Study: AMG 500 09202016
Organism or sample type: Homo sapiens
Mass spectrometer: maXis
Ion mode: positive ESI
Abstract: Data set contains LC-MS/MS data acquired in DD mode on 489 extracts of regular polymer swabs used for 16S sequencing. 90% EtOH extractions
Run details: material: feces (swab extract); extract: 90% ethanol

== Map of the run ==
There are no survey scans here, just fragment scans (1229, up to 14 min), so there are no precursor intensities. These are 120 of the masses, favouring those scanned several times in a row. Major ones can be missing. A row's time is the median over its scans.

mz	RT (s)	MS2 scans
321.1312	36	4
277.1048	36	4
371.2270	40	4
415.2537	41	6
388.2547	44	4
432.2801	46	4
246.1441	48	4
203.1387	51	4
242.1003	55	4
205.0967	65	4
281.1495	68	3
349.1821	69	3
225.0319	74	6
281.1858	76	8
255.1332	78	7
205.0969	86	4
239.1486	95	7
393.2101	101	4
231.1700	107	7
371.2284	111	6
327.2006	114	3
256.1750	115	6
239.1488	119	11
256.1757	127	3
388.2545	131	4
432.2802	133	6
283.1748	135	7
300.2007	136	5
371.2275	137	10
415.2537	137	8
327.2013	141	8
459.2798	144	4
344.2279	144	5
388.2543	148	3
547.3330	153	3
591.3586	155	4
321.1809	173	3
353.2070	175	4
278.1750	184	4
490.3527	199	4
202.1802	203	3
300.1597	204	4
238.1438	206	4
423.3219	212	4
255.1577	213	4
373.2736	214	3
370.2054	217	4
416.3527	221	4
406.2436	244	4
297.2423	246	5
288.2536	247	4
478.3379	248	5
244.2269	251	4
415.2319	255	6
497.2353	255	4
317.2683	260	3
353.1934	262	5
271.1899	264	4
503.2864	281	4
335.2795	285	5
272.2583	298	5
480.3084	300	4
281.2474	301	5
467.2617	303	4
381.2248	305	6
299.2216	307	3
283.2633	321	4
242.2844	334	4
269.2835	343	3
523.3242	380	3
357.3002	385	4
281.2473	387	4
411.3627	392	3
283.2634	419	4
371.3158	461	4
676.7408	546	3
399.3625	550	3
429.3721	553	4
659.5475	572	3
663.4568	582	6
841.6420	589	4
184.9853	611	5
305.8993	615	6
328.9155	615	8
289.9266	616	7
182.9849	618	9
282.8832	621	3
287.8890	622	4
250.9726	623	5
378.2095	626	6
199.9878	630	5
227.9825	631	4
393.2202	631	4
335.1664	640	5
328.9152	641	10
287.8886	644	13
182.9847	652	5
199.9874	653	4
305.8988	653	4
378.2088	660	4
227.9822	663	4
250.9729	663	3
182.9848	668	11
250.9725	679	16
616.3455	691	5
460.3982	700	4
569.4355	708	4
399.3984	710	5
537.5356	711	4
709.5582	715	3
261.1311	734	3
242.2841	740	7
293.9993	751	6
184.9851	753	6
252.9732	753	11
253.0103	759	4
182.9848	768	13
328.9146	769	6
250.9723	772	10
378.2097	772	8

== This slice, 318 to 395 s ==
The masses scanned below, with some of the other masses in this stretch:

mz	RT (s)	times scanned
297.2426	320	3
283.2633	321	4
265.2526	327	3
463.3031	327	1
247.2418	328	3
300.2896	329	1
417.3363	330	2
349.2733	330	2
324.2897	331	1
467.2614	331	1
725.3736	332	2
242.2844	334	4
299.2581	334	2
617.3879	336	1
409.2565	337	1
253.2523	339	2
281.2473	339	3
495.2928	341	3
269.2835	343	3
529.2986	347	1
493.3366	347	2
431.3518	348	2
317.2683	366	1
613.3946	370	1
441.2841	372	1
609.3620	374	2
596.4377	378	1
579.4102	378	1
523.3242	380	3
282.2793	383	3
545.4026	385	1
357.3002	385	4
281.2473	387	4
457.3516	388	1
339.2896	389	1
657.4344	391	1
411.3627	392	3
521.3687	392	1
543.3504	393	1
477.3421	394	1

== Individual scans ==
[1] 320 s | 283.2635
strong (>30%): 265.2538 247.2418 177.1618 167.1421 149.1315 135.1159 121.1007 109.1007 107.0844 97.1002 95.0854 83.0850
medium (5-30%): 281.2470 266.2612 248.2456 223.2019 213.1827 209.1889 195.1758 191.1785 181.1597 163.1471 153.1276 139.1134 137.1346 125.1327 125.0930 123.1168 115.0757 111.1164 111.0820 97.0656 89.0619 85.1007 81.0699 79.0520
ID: Ion formula C18H35O2+; adduct and structure open.
Peak formulas, by exact mass:
81.0699 = C6H9+
83.0850 = C6H11+
85.1007 = C6H13+ loss of C12H22O2
95.0854 = C7H11+ loss of C11H24O2
97.1002 = C7H13+ loss of C11H22O2
107.0844 = C8H11+
109.1007 = C8H13+ loss of C10H22O2
111.1164 = C8H15+ loss of C10H20O2
115.0757 = C6H11O2+ loss of C12H24
121.1007 = C9H13+
123.1168 = C9H15+ loss of C9H20O2
125.1327 = C9H17+ loss of C9H18O2
135.1159 = C10H15+
149.1315 = C11H17+
153.1276 = C10H17O+ loss of C8H18O
167.1421 = C11H19O+ loss of C7H16O
209.1889 = C14H25O+ loss of C4H10O
247.2418 = C18H31+ loss of 2 H2O

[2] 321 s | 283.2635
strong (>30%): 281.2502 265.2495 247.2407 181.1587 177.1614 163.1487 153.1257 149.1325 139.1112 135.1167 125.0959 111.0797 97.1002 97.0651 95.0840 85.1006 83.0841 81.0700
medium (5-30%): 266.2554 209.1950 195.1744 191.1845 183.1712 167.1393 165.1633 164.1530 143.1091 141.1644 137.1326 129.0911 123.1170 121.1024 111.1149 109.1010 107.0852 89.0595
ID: Ion formula C18H35O2+; adduct and structure open.
Peak formulas, by exact mass:
81.0700 = C6H9+
85.1006 = C6H13+ loss of C12H22O2
97.0651 = C6H9O+ loss of C12H26O
97.1002 = C7H13+ loss of C11H22O2
107.0852 = C8H11+
109.1010 = C8H13+ loss of C10H22O2
111.0797 = C7H11O+ loss of C11H24O
123.1170 = C9H15+ loss of C9H20O2
125.0959 = C8H13O+ loss of C10H22O
129.0911 = C7H13O2+ loss of C11H22
135.1167 = C10H15+
137.1326 = C10H17+ loss of C8H18O2
139.1112 = C9H15O+ loss of C9H20O
149.1325 = C11H17+
153.1257 = C10H17O+ loss of C8H18O
165.1633 = C12H21+ loss of C6H14O2
181.1587 = C12H21O+ loss of C6H14O
247.2407 = C18H31+ loss of 2 H2O

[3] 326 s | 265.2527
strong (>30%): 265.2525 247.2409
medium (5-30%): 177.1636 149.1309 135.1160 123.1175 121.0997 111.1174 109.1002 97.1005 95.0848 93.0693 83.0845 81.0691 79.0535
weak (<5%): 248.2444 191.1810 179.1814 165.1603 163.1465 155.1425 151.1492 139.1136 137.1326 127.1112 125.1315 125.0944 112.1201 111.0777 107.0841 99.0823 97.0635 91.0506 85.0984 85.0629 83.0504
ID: Ion formula C18H33O+; adduct and structure open. Class: Fatty Acyls.
Peak formulas, by exact mass:
79.0535 = C6H7+ loss of C12H26O
81.0691 = C6H9+ loss of C12H24O
83.0845 = C6H11+ loss of C12H22O
93.0693 = C7H9+ loss of C11H24O
95.0848 = C7H11+ loss of C11H22O
97.0635 = C6H9O+ loss of C12H24
97.1005 = C7H13+ loss of C11H20O
107.0841 = C8H11+ loss of C10H22O
109.1002 = C8H13+ loss of C10H20O
121.0997 = C9H13+ loss of C9H20O
125.1315 = C9H17+ loss of C9H16O
127.1112 = C8H15O+ loss of C10H18
135.1160 = C10H15+ loss of C8H18O
137.1326 = C10H17+ loss of C8H16O
149.1309 = C11H17+ loss of C7H16O
155.1425 = C10H19O+ loss of C8H14
163.1465 = C12H19+ loss of C6H14O
177.1636 = C13H21+ loss of C5H12O
247.2409 = C18H31+ loss of H2O
265.2525 = C18H33O+ precursor

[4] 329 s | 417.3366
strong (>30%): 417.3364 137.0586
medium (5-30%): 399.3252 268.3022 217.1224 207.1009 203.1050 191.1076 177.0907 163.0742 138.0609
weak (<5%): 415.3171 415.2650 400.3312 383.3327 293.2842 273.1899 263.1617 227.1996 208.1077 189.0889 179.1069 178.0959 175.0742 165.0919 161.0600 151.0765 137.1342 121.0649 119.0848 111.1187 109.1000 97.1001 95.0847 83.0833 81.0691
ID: Ion formula C27H45O3+; adduct and structure open.
Peak formulas, by exact mass:
81.0691 = C6H9+
109.1000 = C8H13+
137.0586 = C8H9O2+
163.0742 = C10H11O2+
175.0742 = C11H11O2+
177.0907 = C11H13O2+
203.1050 = C13H15O2+
207.1009 = C12H15O3+
399.3252 = C27H43O2+ loss of H2O
417.3364 = C27H45O3+ precursor

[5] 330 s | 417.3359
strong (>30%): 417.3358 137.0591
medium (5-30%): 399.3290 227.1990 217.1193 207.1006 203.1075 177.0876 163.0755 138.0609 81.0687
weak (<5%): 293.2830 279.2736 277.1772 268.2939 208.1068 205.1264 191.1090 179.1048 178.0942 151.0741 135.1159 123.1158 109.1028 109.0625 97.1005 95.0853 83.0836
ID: Ion formula C27H45O3+; adduct and structure open. This scan alone may not settle the call.
Peak formulas, by exact mass:
81.0687 = C6H9+
123.1158 = C9H15+
137.0591 = C8H9O2+
163.0755 = C10H11O2+
207.1006 = C12H15O3+
227.1990 = C14H27O2+ loss of C13H18O
417.3358 = C27H45O3+ precursor

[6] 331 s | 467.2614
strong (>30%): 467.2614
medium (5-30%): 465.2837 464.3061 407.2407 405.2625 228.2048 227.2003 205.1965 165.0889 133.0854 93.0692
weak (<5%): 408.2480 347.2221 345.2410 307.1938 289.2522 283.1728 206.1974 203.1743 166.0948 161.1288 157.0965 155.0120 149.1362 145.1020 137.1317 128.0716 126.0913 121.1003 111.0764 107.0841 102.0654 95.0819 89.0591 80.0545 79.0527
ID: Ion formula probably C23H40NaO8+.
Peak formulas, by exact mass:
89.0591 = C4H9O2+
93.0692 = C7H9+
107.0841 = C8H11+
121.1003 = C9H13+
133.0854 = C6H13O3+
137.1317 = C10H17+
227.2003 = C14H27O2+
283.1728 = C12H27O7+ loss of C11H13NaO
289.2522 = C20H33O+ loss of C3H7NaO7
345.2410 = C22H33O3+
407.2407 = C23H35O6+
467.2614 = C23H40NaO8+ precursor

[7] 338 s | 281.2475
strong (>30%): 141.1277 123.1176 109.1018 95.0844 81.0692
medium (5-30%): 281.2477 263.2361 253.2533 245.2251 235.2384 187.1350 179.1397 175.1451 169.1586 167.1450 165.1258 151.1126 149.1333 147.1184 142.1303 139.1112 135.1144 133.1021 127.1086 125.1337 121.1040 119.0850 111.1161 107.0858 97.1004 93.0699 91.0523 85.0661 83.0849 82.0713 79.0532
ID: Ion formula C18H33O2+; adduct and structure open.
Peak formulas, by exact mass:
79.0532 = C6H7+
81.0692 = C6H9+
83.0849 = C6H11+ loss of C12H22O2
93.0699 = C7H9+ loss of C11H24O2
95.0844 = C7H11+ loss of C11H22O2
97.1004 = C7H13+ loss of C11H20O2
107.0858 = C8H11+ loss of C10H22O2
111.1161 = C8H15+ loss of C10H18O2
119.0850 = C9H11+
139.1112 = C9H15O+ loss of C9H18O
141.1277 = C9H17O+ loss of C9H16O
165.1258 = C11H17O+ loss of C7H16O
169.1586 = C11H21O+ loss of C7H12O
245.2251 = C18H29+ loss of 2 H2O
263.2361 = C18H31O+ loss of H2O
281.2477 = C18H33O2+ precursor

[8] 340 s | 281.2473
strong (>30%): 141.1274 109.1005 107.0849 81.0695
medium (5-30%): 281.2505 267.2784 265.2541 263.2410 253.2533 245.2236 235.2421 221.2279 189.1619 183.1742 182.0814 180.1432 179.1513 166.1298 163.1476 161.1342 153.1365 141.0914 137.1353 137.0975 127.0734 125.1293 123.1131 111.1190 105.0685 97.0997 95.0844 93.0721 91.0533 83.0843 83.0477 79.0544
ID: Ion formula C18H33O2+; adduct and structure open.
Peak formulas, by exact mass:
79.0544 = C6H7+
81.0695 = C6H9+
83.0843 = C6H11+ loss of C12H22O2
91.0533 = C7H7+
95.0844 = C7H11+ loss of C11H22O2
97.0997 = C7H13+ loss of C11H20O2
105.0685 = C8H9+
107.0849 = C8H11+ loss of C10H22O2
109.1005 = C8H13+ loss of C10H20O2
141.1274 = C9H17O+ loss of C9H16O
163.1476 = C12H19+ loss of C6H14O2
183.1742 = C12H23O+ loss of C6H10O

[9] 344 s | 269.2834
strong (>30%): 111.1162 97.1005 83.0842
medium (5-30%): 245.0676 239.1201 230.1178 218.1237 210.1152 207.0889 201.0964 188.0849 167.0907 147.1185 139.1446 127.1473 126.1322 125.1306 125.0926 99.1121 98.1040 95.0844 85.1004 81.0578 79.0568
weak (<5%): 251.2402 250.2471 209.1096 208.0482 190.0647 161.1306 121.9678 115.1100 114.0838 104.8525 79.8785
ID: Small ions: 127.1473 C9H19+, 111.1162 C8H15+, 97.1005 C7H13+, 85.1004 C6H13+. No confident formula. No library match.

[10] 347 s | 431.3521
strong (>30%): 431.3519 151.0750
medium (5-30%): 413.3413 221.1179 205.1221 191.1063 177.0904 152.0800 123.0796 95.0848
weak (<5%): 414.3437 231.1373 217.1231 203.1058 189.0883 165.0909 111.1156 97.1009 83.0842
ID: Ion formula C28H47O3+; adduct and structure open. Class: Prenol lipids.
Peak formulas, by exact mass:
95.0848 = C7H11+
123.0796 = C8H11O+
151.0750 = C9H11O2+
177.0904 = C11H13O2+
191.1063 = C12H15O2+
203.1058 = C13H15O2+
205.1221 = C13H17O2+
413.3413 = C28H45O2+ loss of H2O
431.3519 = C28H47O3+ precursor

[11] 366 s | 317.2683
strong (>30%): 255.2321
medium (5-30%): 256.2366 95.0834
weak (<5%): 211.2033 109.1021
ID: Ion formula probably C18H37O4+. This ion alone may not settle the call.

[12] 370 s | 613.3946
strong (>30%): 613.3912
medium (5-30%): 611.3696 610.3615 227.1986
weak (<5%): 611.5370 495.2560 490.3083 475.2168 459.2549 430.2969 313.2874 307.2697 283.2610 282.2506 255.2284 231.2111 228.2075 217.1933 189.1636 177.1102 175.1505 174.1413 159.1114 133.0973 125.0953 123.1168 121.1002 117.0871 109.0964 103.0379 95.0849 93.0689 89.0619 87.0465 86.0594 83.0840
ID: Small ions: 123.1168 C9H15+, 121.1002 C9H13+, 103.0379 C4H7O3+, 95.0849 C7H11+, 93.0689 C7H9+, 86.0594 C4H8NO+. No confident formula. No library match.

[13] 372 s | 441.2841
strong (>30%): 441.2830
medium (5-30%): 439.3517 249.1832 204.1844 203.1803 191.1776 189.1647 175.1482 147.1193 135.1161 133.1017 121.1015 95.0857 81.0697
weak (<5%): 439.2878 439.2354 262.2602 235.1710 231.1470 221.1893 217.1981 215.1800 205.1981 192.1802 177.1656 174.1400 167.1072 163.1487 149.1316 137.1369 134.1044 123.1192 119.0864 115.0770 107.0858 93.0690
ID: Ion formula probably C24H41O7+.

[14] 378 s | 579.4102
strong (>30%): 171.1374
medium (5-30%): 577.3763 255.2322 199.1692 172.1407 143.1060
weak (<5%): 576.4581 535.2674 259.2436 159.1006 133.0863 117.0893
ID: [M+H]+ of C30H58O10; a weak lead is CCCCCCCC(=O)OCCOCCOCCOCCOCCOCCOCCOC(=O)CCCCCCC or something close to it.
Ranked candidates for C30H58O10 [M+H]+:
CCCCCCCC(=O)OCCOCCOCCOCCOCCOCCOCCOC(=O)CCCCCCC 40%
CCCCCCCC(=O)OCCOCCOCCOCCOCCOCCOCCOC(=O)C(CC)CCCC 12%
CCCCCCCCCC(=O)OCCOCCOCCOCCOCCOCCOCCOC(=O)CCCCC 7%
CCCCC(CC)C(=O)OCCOCCOCCOCCOCCOCCOCCOC(=O)C(CC)CCCC 4%
none of these 37%
Peak formulas, by exact mass:
143.1060 = C8H15O2+
171.1374 = C10H19O2+
199.1692 = C12H23O2+

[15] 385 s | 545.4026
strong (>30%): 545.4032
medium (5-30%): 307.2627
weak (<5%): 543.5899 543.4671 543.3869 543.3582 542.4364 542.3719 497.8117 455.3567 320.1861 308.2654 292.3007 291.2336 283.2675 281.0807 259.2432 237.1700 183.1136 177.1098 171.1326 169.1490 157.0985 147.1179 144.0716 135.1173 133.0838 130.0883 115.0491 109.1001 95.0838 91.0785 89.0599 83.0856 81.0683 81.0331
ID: Small ions: 115.0491 C4H7N2O2+, 109.1001 C8H13+, 89.0599 C4H9O2+, 83.0856 C6H11+. No confident formula. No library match.

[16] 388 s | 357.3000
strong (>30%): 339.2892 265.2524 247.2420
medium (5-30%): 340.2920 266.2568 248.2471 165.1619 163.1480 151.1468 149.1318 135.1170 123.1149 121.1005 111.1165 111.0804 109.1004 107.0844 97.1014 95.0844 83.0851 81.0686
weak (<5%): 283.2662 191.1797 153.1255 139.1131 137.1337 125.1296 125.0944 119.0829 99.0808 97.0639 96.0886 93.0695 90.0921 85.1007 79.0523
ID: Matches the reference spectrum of MG 18:1: C21H40O4, ion [M+H]+. Belongs to monoacylglycerol.
Peak formulas, by exact mass:
81.0686 = C6H9+
83.0851 = C6H11+
85.1007 = C6H13+
93.0695 = C7H9+
95.0844 = C7H11+
97.0639 = C6H9O+
97.1014 = C7H13+
99.0808 = C6H11O+
107.0844 = C8H11+
109.1004 = C8H13+
111.0804 = C7H11O+
111.1165 = C8H15+
121.1005 = C9H13+
135.1170 = C10H15+
149.1318 = C11H17+
151.1468 = C11H19+
163.1480 = C12H19+
247.2420 = C18H31+
265.2524 = C18H33O+ loss of C3H8O3
339.2892 = C21H39O3+ loss of H2O

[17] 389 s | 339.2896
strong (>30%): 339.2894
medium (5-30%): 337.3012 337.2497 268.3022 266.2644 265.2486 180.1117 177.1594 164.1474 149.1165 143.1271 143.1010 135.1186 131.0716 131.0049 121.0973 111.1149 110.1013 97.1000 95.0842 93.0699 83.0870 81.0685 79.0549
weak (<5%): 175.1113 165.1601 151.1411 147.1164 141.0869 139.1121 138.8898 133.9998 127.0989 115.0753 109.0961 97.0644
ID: Ion formula C21H39O3+; adduct and structure open.

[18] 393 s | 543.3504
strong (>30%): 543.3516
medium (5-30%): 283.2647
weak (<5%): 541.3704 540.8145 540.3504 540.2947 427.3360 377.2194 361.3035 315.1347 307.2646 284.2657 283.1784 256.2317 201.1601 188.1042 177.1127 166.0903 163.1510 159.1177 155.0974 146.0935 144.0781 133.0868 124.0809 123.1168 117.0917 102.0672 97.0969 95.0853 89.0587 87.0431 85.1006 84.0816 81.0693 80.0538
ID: Small ions: 123.1168 C9H15+, 95.0853 C7H11+, 89.0587 C4H9O2+, 87.0431 C4H7O2+. No confident formula. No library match.

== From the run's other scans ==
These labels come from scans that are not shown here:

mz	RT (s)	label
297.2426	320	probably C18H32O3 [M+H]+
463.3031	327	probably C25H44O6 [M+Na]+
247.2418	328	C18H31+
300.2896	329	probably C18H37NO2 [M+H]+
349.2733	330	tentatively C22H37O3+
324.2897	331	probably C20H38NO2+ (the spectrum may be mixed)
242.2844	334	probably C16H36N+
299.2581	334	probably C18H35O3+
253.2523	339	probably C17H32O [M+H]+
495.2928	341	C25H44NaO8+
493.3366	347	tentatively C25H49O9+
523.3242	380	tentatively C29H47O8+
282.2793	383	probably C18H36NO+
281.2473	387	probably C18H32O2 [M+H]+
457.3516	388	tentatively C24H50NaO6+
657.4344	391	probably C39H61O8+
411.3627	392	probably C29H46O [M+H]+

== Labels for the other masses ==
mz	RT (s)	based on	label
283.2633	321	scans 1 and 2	C18H35O2+
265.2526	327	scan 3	C18H33O+
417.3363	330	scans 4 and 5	C27H45O3+
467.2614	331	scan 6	tentatively C23H40NaO8+
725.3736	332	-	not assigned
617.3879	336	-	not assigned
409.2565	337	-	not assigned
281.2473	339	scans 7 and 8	C18H33O2+
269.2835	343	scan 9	not assigned
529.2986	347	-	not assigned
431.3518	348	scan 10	C28H47O3+
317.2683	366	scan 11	tentatively C18H37O4+
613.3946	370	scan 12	not assigned
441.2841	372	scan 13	tentatively C24H41O7+
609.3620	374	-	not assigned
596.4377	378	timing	probably [M+NH4]+ of the molecule that gives 579.4102 (C30H58O10), usually a lab contaminant
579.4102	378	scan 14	tentatively CCCCCCCC(=O)OCCOCCOCCOCCOCCOCCOCCOC(=O)CCCCCCC or an isomer, C30H58O10 [M+H]+, usually a lab contaminant
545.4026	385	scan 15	not assigned
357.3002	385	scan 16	putatively MG 18:1, C21H40O4 [M+H]+
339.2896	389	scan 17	probably C21H39O3+
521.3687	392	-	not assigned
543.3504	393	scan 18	not assigned
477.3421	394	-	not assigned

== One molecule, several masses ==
- At 378 s, 2 masses probably come from one molecule, tentatively CCCCCCCC(=O)OCCOCCOCCOCCOCCOCCOCCOC(=O)CCCCCCC or an isomer (C30H58O10), usually a lab contaminant: 579.4102 [M+H]+ and 596.4377 [M+NH4]+.